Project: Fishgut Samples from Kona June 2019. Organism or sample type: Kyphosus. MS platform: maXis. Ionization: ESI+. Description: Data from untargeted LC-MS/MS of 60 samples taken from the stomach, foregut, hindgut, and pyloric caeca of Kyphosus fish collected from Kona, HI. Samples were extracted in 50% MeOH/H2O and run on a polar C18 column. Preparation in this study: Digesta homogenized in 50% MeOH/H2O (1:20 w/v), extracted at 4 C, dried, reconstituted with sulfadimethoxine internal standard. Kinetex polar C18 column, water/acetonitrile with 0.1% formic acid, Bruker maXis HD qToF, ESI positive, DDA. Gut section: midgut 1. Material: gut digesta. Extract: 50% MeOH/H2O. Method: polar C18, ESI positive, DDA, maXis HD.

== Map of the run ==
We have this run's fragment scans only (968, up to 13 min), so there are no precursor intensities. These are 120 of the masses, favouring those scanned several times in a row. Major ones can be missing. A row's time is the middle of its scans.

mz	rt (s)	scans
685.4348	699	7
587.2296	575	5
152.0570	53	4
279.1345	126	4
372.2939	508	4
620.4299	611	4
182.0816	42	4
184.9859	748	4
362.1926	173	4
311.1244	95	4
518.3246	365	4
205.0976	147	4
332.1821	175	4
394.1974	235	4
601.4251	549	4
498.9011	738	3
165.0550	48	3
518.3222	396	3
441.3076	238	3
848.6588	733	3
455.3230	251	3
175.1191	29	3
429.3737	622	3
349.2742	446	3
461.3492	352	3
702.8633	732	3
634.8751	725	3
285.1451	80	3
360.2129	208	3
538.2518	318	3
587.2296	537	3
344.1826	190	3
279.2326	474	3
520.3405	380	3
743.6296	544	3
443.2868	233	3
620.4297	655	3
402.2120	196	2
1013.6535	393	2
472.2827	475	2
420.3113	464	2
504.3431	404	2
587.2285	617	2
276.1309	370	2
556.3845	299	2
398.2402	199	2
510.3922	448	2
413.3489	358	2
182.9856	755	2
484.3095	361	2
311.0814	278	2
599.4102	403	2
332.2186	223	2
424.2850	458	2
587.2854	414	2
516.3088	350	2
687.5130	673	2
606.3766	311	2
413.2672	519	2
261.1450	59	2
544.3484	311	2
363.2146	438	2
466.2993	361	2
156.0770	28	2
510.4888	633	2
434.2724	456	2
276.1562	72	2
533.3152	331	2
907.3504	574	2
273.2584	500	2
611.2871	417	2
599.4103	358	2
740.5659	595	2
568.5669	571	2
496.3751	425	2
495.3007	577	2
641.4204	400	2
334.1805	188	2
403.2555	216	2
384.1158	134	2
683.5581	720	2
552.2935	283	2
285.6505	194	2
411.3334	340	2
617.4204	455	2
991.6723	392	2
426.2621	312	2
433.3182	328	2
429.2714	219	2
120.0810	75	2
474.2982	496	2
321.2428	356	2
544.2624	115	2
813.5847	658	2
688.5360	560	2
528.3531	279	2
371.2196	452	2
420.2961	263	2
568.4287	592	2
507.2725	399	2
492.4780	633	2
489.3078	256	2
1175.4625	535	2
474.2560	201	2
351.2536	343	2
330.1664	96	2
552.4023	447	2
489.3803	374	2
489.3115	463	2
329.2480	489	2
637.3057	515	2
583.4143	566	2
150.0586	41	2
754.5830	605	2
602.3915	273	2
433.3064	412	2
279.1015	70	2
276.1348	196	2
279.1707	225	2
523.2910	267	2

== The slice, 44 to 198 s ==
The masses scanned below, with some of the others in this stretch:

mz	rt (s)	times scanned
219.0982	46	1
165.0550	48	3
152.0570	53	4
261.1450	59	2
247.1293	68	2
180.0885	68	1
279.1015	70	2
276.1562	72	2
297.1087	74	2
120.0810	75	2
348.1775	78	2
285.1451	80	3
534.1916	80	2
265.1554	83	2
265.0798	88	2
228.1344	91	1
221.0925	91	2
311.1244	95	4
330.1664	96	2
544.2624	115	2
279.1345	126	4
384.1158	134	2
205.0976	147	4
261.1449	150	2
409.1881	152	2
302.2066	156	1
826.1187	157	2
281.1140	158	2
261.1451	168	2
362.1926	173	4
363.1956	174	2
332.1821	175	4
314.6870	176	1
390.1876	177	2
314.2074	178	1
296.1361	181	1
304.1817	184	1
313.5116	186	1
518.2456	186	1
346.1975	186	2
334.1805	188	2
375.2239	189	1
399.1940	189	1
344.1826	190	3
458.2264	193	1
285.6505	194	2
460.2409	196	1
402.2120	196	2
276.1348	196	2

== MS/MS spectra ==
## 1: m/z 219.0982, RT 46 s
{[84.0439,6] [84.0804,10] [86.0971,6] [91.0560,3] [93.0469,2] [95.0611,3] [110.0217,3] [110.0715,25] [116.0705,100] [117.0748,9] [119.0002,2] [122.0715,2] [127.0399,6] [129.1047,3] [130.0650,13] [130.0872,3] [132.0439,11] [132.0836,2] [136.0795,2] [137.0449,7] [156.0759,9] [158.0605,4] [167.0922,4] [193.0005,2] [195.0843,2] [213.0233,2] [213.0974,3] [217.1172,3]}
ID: Formula candidates: C8H15N2O5+, score 0.14. By mass alone: 116.0705 C5H10NO2+, 110.0715 C5H8N3+, 86.0971 C5H12N+, 84.0804 C5H10N+, 84.0439 C4H6NO+. Often a marker: 110.0715 (histidine immonium); isomers are possible.

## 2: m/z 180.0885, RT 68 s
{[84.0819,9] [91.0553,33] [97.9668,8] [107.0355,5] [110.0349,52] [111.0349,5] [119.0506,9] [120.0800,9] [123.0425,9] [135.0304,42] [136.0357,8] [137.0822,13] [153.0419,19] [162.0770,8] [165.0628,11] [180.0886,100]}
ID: Best ion formula, uncertain: C7H10N5O+. This spectrum alone may not be enough to confirm it. (p = 0.72).
Possible structures for C7H9N5O [M+H]+ (probability): CN(C)c1nc2nc[nH]c2c(=O)[nH]1, p=0.33; not listed, p=0.67
Peak assignments: m/z 180.0886 precursor; m/z 162.0770 C7H8N5+ loss of H2O; m/z 137.0822 C6H9N4+ loss of HNCO; m/z 135.0304 C5H3N4O+ loss of C2H7N; m/z 123.0425 C5H5N3O+•; m/z 110.0349 C4H4N3O+ loss of C3H6N2; m/z 107.0355 C4H3N4+ loss of C3H7NO

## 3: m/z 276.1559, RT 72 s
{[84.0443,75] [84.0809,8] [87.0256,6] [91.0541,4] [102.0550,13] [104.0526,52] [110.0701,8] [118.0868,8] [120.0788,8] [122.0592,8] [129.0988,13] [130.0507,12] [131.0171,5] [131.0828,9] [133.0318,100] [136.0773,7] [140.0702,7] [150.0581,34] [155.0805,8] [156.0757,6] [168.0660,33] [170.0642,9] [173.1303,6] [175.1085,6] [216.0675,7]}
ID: By mass alone: 168.0660 C8H10NO3+, 130.0507 C5H8NO3+, 118.0868 C5H12NO2+, 102.0550 C4H8NO2+, 84.0809 C5H10N+, 84.0443 C4H6NO+. Often a marker: 84.0443 (glutamate or glutamine fragment); isomers are possible.

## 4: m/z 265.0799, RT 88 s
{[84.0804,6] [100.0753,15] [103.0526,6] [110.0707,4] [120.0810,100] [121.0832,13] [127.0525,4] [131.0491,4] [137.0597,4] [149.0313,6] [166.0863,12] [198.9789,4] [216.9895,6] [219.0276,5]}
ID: Formula candidates: C16H13N2S+, score 0.17. By mass alone: 84.0804 C5H10N+.

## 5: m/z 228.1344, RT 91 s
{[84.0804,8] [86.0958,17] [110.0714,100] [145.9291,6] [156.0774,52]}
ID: Best ion formula, uncertain: C10H18N3O3+. This ion alone may not settle the call. (p = 0.89).
Peak assignments: m/z 156.0774 C6H10N3O2+ loss of C4H8O; m/z 110.0714 C5H8N3+ loss of C5H10O3; m/z 86.0958 C5H12N+ loss of C5H6N2O3; m/z 84.0804 C5H10N+ loss of C5H8N2O3

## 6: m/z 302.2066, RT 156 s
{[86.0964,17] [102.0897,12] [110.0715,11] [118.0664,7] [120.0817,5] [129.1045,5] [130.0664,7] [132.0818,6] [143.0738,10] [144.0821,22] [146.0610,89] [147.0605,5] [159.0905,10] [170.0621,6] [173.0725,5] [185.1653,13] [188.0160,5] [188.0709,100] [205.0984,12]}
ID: By mass alone: 110.0715 C5H8N3+, 86.0964 C5H12N+. Often a marker: 86.0964 (leucine or isoleucine immonium); isomers are possible.

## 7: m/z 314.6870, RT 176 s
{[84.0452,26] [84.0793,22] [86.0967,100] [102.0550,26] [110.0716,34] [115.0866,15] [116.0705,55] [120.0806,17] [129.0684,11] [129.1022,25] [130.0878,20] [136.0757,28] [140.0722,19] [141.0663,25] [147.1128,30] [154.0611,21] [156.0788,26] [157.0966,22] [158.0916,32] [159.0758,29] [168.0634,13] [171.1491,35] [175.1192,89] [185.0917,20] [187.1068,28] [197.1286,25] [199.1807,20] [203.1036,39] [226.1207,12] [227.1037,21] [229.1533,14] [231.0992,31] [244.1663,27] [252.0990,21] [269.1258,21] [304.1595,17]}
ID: By mass alone: 110.0716 C5H8N3+, 102.0550 C4H8NO2+, 86.0967 C5H12N+, 84.0452 C4H6NO+. Often a marker: 110.0716 (histidine immonium), 86.0967 (leucine or isoleucine immonium), 84.0452 (glutamate or glutamine fragment); isomers are possible.

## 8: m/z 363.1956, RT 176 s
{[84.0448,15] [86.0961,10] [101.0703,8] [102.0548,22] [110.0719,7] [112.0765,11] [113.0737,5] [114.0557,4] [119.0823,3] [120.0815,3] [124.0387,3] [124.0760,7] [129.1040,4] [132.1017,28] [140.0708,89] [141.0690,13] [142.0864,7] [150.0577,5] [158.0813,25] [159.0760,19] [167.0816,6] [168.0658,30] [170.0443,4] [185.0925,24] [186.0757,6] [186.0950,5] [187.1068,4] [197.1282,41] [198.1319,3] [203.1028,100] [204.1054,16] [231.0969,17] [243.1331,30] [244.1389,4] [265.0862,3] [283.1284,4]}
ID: Likely formula C15H27N3O7 ([M+H]+, ion C15H28N3O7+). The selected precursor is its M+1 isotope peak. (p = 0.86)

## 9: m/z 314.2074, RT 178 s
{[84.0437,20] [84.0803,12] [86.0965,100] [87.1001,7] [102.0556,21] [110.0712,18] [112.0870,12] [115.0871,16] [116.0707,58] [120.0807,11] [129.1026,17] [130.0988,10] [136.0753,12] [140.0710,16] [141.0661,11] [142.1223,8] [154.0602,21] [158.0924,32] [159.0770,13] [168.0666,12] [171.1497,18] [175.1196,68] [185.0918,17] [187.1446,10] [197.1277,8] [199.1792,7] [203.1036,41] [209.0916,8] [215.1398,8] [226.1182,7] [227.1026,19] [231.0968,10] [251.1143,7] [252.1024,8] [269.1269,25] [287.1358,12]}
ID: By mass alone: 171.1497 C9H19N2O+, 159.0770 C6H11N2O3+, 158.0924 C6H12N3O2+, 141.0661 C6H9N2O2+, 140.0710 C7H10NO2+, 129.1026 C6H13N2O+, 120.0807 C8H10N+, 116.0707 C5H10NO2+, 115.0871 C5H11N2O+, 112.0870 C5H10N3+, 110.0712 C5H8N3+, 102.0556 C4H8NO2+, 86.0965 C5H12N+, 84.0803 C5H10N+. Often a marker: 110.0712 (histidine immonium), 86.0965 (leucine or isoleucine immonium); isomers are possible.

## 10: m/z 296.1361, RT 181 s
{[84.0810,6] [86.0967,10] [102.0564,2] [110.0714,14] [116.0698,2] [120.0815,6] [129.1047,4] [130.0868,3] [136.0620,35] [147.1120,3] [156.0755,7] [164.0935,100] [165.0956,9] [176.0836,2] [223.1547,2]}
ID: Tentatively N6,N6-Dimethyladenosine, CN(C)c1ncnc2c1ncn2C1OC(CO)C(O)C1O or a related isomer (C12H17N5O4, [M+H]+). (p = 0.64). Likely class: Purine nucleosides.
Peak assignments: m/z 164.0935 C7H10N5+ loss of C5H8O4; m/z 136.0620 C5H6N5+ loss of C7H12O4; m/z 120.0815 C8H10N+ loss of C4H8N4O4; m/z 110.0714 C5H8N3+ loss of C7H10N2O4; m/z 86.0967 C5H12N+; m/z 84.0810 C5H10N+

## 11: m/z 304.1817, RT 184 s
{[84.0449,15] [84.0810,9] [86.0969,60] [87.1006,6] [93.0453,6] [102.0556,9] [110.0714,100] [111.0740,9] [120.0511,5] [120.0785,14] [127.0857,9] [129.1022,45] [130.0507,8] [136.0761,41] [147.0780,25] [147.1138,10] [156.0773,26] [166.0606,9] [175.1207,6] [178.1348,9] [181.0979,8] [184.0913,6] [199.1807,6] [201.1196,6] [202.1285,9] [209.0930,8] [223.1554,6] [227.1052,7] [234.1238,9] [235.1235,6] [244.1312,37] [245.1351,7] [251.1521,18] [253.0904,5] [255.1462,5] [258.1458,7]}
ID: By mass alone: 156.0773 C6H10N3O2+, 129.1022 C6H13N2O+, 110.0714 C5H8N3+, 102.0556 C4H8NO2+, 93.0453 C5H5N2+, 86.0969 C5H12N+, 84.0810 C5H10N+, 84.0449 C4H6NO+. Often a marker: 110.0714 (histidine immonium), 86.0969 (leucine or isoleucine immonium); isomers are possible.

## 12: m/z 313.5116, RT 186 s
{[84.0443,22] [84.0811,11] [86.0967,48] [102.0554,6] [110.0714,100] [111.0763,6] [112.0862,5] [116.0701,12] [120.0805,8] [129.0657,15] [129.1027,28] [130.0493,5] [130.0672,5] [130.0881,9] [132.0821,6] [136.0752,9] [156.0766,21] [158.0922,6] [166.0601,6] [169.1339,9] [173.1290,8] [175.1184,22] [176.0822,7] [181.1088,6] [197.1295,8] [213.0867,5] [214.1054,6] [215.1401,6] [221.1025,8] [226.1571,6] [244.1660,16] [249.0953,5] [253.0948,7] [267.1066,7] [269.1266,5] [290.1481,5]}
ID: By mass alone: 110.0714 C5H8N3+, 102.0554 C4H8NO2+, 86.0967 C5H12N+, 84.0811 C5H10N+, 84.0443 C4H6NO+. Often a marker: 110.0714 (histidine immonium), 86.0967 (leucine or isoleucine immonium), 84.0443 (glutamate or glutamine fragment); isomers are possible.

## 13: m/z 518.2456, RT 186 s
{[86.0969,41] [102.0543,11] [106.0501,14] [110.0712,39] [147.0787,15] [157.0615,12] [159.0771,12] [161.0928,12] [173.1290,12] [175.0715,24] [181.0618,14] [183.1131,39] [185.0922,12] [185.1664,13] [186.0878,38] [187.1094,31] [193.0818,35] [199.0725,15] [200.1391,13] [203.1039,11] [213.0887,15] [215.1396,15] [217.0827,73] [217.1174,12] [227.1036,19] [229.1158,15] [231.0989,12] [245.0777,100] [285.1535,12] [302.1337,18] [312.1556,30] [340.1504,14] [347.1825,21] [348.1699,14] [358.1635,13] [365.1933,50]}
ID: Likely formula C21H35N5O10 ([M+H]+, ion C21H36N5O10+). A better scan would help confirm this. (p = 0.85).
Peak assignments: m/z 365.1933 C15H29N2O8+ loss of C6H7N3O2; m/z 348.1699 C18H24N2O5+•; m/z 347.1825 C15H27N2O7+ loss of C6H9N3O3; m/z 340.1504 C15H22N3O6+ loss of C6H14N2O4; m/z 312.1556 C14H22N3O5+; m/z 245.0777 C9H13N2O6+; m/z 231.0989 C9H15N2O5+; m/z 227.1036 C10H15N2O4+; m/z 217.0827 C8H13N2O5+; m/z 215.1396 C10H19N2O3+; m/z 203.1039 C8H15N2O4+; m/z 200.1391 C9H18N3O2+; m/z 199.0725 C8H11N2O4+; m/z 193.0818 C6H13N2O5+; m/z 186.0878 C7H12N3O3+; m/z 185.0922 C8H13N2O3+; m/z 183.1131 C9H15N2O2+; m/z 181.0618 C8H9N2O3+; m/z 175.0715 C6H11N2O4+; m/z 173.1290 C8H17N2O2+; m/z 161.0928 C6H13N2O3+; m/z 159.0771 C6H11N2O3+; m/z 157.0615 C6H9N2O3+; m/z 147.0787 C8H9N3+•; m/z 110.0712 C5H8N3+; m/z 106.0501 C3H8NO3+; m/z 102.0543 C4H8NO2+; m/z 86.0969 C5H12N+

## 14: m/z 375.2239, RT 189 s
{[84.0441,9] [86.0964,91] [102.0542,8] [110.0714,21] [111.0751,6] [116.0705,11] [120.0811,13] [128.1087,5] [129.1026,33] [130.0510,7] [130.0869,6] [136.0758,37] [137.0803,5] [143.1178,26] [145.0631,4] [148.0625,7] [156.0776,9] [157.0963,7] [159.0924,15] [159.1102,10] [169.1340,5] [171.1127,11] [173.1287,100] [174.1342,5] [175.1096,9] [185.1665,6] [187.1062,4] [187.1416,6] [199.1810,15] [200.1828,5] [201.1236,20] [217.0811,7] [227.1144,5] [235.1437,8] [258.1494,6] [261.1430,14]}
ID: Likely formula C16H30N4O6 ([M+H]+, ion C16H31N4O6+). A better scan would help confirm this. (p = 0.90).
Peak assignments: m/z 235.1437 C13H19N2O2+; m/z 227.1144 C9H15N4O3+ loss of C7H16O3; m/z 201.1236 C9H17N2O3+ loss of C7H14N2O3; m/z 199.1810 C11H23N2O+ loss of C5H8N2O5; m/z 173.1287 C8H17N2O2+; m/z 171.1127 C8H15N2O2+; m/z 169.1340 C9H17N2O+; m/z 159.0924 C10H11N2+; m/z 156.0776 C6H10N3O2+; m/z 143.1178 C7H15N2O+; m/z 136.0758 C8H10NO+; m/z 130.0869 C6H12NO2+; m/z 130.0510 C5H8NO3+; m/z 129.1026 C6H13N2O+; m/z 120.0811 C8H10N+; m/z 116.0705 C5H10NO2+; m/z 110.0714 C5H8N3+; m/z 86.0964 C5H12N+; m/z 84.0441 C4H6NO+

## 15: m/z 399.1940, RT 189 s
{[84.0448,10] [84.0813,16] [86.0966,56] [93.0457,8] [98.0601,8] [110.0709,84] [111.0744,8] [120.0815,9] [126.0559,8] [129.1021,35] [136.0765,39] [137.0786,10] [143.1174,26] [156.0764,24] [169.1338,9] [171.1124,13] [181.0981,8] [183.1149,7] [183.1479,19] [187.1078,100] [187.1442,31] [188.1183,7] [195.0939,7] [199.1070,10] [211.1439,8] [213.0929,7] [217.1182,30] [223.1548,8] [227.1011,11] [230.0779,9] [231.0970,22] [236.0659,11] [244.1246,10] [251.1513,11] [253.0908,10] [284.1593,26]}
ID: By mass alone: 169.1338 C9H17N2O+, 156.0764 C6H10N3O2+, 136.0765 C8H10NO+, 120.0815 C8H10N+, 110.0709 C5H8N3+, 98.0601 C5H8NO+, 86.0966 C5H12N+, 84.0813 C5H10N+, 84.0448 C4H6NO+. Often a marker: 136.0765 (tyrosine immonium), 110.0709 (histidine immonium), 86.0966 (leucine or isoleucine immonium); isomers are possible.

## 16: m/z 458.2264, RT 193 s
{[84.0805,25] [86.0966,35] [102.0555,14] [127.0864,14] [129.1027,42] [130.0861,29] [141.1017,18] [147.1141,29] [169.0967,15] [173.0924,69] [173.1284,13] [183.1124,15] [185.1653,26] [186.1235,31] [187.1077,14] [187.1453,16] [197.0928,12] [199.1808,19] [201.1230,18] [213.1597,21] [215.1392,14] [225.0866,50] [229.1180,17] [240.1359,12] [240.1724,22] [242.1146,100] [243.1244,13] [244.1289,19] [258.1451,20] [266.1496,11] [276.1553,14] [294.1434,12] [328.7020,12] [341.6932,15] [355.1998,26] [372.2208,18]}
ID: By mass alone: 173.0924 C7H13N2O3+, 129.1027 C6H13N2O+, 102.0555 C4H8NO2+, 86.0966 C5H12N+, 84.0805 C5H10N+. Often a marker: 86.0966 (leucine or isoleucine immonium), 84.0805 (lysine or pipecolate immonium); isomers are possible.

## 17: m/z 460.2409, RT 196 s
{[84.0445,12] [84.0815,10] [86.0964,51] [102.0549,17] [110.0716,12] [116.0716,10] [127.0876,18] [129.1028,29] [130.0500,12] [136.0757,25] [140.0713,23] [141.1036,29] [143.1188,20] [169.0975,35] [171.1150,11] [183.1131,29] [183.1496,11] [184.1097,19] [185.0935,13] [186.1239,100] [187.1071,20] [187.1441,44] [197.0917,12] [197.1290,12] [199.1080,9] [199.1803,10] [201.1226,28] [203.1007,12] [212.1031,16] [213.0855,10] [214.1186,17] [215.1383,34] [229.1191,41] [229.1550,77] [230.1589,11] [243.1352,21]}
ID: Best ion formula, uncertain: C19H34N5O8+. This spectrum alone may not be enough to confirm it. (p = 0.58).
Peak assignments: m/z 243.1352 C11H19N2O4+; m/z 229.1550 C11H21N2O3+; m/z 229.1191 C10H17N2O4+; m/z 214.1186 C9H16N3O3+; m/z 212.1031 C9H14N3O3+; m/z 199.1803 C11H23N2O+; m/z 199.1080 C9H15N2O3+; m/z 197.1290 C10H17N2O2+; m/z 197.0917 C9H13N2O3+; m/z 187.1441 C9H19N2O2+; m/z 186.1239 C8H16N3O2+; m/z 183.1496 C10H19N2O+; m/z 183.1131 C9H15N2O2+; m/z 169.0975 C8H13N2O2+; m/z 143.1188 C7H15N2O+; m/z 140.0713 C7H10NO2+; m/z 136.0757 C8H10NO+; m/z 130.0500 C5H8NO3+; m/z 129.1028 C6H13N2O+; m/z 127.0876 C6H11N2O+; m/z 116.0716 C5H10NO2+; m/z 110.0716 C5H8N3+; m/z 102.0549 C4H8NO2+; m/z 86.0964 C5H12N+; m/z 84.0815 C5H10N+; m/z 84.0445 C4H6NO+

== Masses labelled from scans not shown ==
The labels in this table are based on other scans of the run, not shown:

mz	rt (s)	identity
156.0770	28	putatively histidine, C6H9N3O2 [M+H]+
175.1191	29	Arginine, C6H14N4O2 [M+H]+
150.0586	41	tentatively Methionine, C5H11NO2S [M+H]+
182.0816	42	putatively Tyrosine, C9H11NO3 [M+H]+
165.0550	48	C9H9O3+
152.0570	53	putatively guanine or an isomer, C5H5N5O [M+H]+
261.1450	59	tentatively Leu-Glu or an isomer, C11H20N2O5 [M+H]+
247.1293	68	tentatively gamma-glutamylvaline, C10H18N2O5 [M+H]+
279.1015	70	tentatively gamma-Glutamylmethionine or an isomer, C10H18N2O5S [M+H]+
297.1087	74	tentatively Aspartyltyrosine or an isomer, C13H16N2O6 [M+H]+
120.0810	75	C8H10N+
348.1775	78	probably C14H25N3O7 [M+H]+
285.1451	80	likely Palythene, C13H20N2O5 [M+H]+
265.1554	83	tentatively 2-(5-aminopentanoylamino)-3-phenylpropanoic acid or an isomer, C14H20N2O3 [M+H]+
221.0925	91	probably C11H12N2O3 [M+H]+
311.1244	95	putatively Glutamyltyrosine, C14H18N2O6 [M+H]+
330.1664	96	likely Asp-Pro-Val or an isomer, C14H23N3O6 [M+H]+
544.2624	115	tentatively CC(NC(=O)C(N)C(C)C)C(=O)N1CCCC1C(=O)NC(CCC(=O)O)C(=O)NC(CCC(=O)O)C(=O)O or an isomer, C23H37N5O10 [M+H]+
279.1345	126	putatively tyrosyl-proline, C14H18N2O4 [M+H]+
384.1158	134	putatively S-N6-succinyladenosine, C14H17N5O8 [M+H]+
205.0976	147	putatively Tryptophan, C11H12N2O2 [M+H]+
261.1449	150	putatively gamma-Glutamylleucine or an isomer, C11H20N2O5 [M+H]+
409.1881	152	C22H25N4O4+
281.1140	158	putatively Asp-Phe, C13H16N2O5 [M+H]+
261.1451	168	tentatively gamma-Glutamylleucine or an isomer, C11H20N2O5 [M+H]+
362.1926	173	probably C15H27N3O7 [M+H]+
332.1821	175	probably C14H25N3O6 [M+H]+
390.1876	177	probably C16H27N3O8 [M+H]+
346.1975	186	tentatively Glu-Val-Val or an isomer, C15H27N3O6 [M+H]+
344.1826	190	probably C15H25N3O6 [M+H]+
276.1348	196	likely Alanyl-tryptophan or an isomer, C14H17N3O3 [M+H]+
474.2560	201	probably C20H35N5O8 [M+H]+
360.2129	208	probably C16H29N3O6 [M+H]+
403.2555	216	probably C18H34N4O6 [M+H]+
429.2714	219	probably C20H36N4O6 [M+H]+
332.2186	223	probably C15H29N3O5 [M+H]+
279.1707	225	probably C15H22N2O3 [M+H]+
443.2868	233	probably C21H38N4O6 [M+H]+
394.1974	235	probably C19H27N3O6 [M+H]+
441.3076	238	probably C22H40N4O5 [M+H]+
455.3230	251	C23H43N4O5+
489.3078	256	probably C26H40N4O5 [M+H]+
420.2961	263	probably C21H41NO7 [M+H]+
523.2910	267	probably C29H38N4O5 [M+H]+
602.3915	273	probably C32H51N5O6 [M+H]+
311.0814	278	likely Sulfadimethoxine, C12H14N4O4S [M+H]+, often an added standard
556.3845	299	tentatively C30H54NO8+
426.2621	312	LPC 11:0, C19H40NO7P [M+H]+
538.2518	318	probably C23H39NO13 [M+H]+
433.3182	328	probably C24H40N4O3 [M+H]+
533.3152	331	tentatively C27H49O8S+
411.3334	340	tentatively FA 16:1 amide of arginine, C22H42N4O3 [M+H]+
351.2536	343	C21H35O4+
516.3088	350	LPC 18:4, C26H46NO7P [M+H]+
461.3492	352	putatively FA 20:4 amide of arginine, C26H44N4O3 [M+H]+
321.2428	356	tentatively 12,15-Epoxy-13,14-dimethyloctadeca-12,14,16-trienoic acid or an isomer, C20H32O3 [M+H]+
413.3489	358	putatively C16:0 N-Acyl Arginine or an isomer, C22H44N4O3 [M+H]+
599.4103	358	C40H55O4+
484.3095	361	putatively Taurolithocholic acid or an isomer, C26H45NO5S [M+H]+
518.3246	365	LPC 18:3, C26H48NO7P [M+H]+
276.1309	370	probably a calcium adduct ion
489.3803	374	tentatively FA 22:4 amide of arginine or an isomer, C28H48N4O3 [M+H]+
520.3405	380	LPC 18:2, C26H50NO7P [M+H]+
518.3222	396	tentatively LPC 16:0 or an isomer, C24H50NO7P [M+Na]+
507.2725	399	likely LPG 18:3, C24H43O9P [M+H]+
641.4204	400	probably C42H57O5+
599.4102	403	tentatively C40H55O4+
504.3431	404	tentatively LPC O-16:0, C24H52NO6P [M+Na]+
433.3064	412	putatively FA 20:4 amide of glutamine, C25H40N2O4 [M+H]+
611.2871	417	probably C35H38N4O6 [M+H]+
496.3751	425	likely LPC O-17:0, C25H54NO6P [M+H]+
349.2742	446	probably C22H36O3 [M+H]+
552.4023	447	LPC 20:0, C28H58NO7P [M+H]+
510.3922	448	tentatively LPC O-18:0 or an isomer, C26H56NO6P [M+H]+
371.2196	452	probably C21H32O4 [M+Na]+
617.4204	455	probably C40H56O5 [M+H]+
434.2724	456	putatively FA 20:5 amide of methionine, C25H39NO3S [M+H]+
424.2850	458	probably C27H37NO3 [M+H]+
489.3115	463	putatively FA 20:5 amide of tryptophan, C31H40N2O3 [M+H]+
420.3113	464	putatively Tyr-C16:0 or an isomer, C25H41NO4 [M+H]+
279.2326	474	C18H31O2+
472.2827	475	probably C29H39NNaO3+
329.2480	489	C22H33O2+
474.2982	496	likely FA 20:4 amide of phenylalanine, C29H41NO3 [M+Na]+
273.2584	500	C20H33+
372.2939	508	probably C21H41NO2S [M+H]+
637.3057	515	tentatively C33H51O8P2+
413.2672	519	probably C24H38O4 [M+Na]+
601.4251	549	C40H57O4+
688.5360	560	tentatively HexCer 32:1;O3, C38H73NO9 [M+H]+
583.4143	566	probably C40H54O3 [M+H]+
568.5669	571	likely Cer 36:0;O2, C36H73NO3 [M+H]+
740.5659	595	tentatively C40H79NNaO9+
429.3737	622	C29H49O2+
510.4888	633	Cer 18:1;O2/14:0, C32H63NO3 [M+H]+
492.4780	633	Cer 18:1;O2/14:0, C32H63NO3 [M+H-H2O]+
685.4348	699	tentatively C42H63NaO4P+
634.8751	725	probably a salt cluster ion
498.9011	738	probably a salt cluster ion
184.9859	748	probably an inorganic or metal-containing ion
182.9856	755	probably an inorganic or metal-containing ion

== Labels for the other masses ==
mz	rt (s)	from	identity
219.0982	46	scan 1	not assigned
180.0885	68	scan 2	tentatively C7H10N5O+
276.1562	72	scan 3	not assigned
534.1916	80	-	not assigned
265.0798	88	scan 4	not assigned
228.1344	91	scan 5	tentatively C10H18N3O3+
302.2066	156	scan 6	not assigned
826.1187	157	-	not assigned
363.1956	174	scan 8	perhaps an isotope peak of C15H28N3O7+
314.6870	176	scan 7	not assigned
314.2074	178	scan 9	not assigned
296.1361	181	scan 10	tentatively N6,N6-Dimethyladenosine or an isomer, C12H17N5O4 [M+H]+
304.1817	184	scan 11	not assigned
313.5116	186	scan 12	not assigned
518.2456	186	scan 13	probably C21H35N5O10 [M+H]+
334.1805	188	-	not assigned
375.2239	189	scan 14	probably C16H30N4O6 [M+H]+
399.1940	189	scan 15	not assigned
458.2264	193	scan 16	not assigned
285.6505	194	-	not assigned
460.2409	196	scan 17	tentatively C19H34N5O8+
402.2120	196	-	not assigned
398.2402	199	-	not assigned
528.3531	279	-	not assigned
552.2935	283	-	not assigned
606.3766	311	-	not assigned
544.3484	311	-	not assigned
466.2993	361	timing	probably [M+H-H2O]+ of the molecule that gives 484.3095 (putatively Taurolithocholic acid or an isomer)
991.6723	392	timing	probably [2M+H]+ of the molecule that gives 518.3222 (tentatively LPC 16:0 or an isomer)
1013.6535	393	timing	probably [2M+Na]+ of the molecule that gives 518.3222 (tentatively LPC 16:0 or an isomer)
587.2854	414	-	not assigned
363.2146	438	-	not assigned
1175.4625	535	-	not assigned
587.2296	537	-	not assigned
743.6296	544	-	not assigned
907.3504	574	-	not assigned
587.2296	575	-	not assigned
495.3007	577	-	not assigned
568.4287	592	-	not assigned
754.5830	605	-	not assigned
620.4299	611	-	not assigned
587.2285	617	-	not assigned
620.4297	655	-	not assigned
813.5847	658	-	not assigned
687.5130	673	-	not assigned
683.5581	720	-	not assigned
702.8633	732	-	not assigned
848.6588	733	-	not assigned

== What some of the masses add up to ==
- At 361 s, 2 masses probably come from one molecule, putatively Taurolithocholic acid or an isomer (C26H45NO5S): 484.3095 [M+H]+ and 466.2993 [M+H-H2O]+.
- At 396 s, 3 masses probably come from one molecule, tentatively LPC 16:0 or an isomer (C24H50NO7P): 518.3222 [M+Na]+, 991.6723 [2M+H]+ and 1013.6535 [2M+Na]+.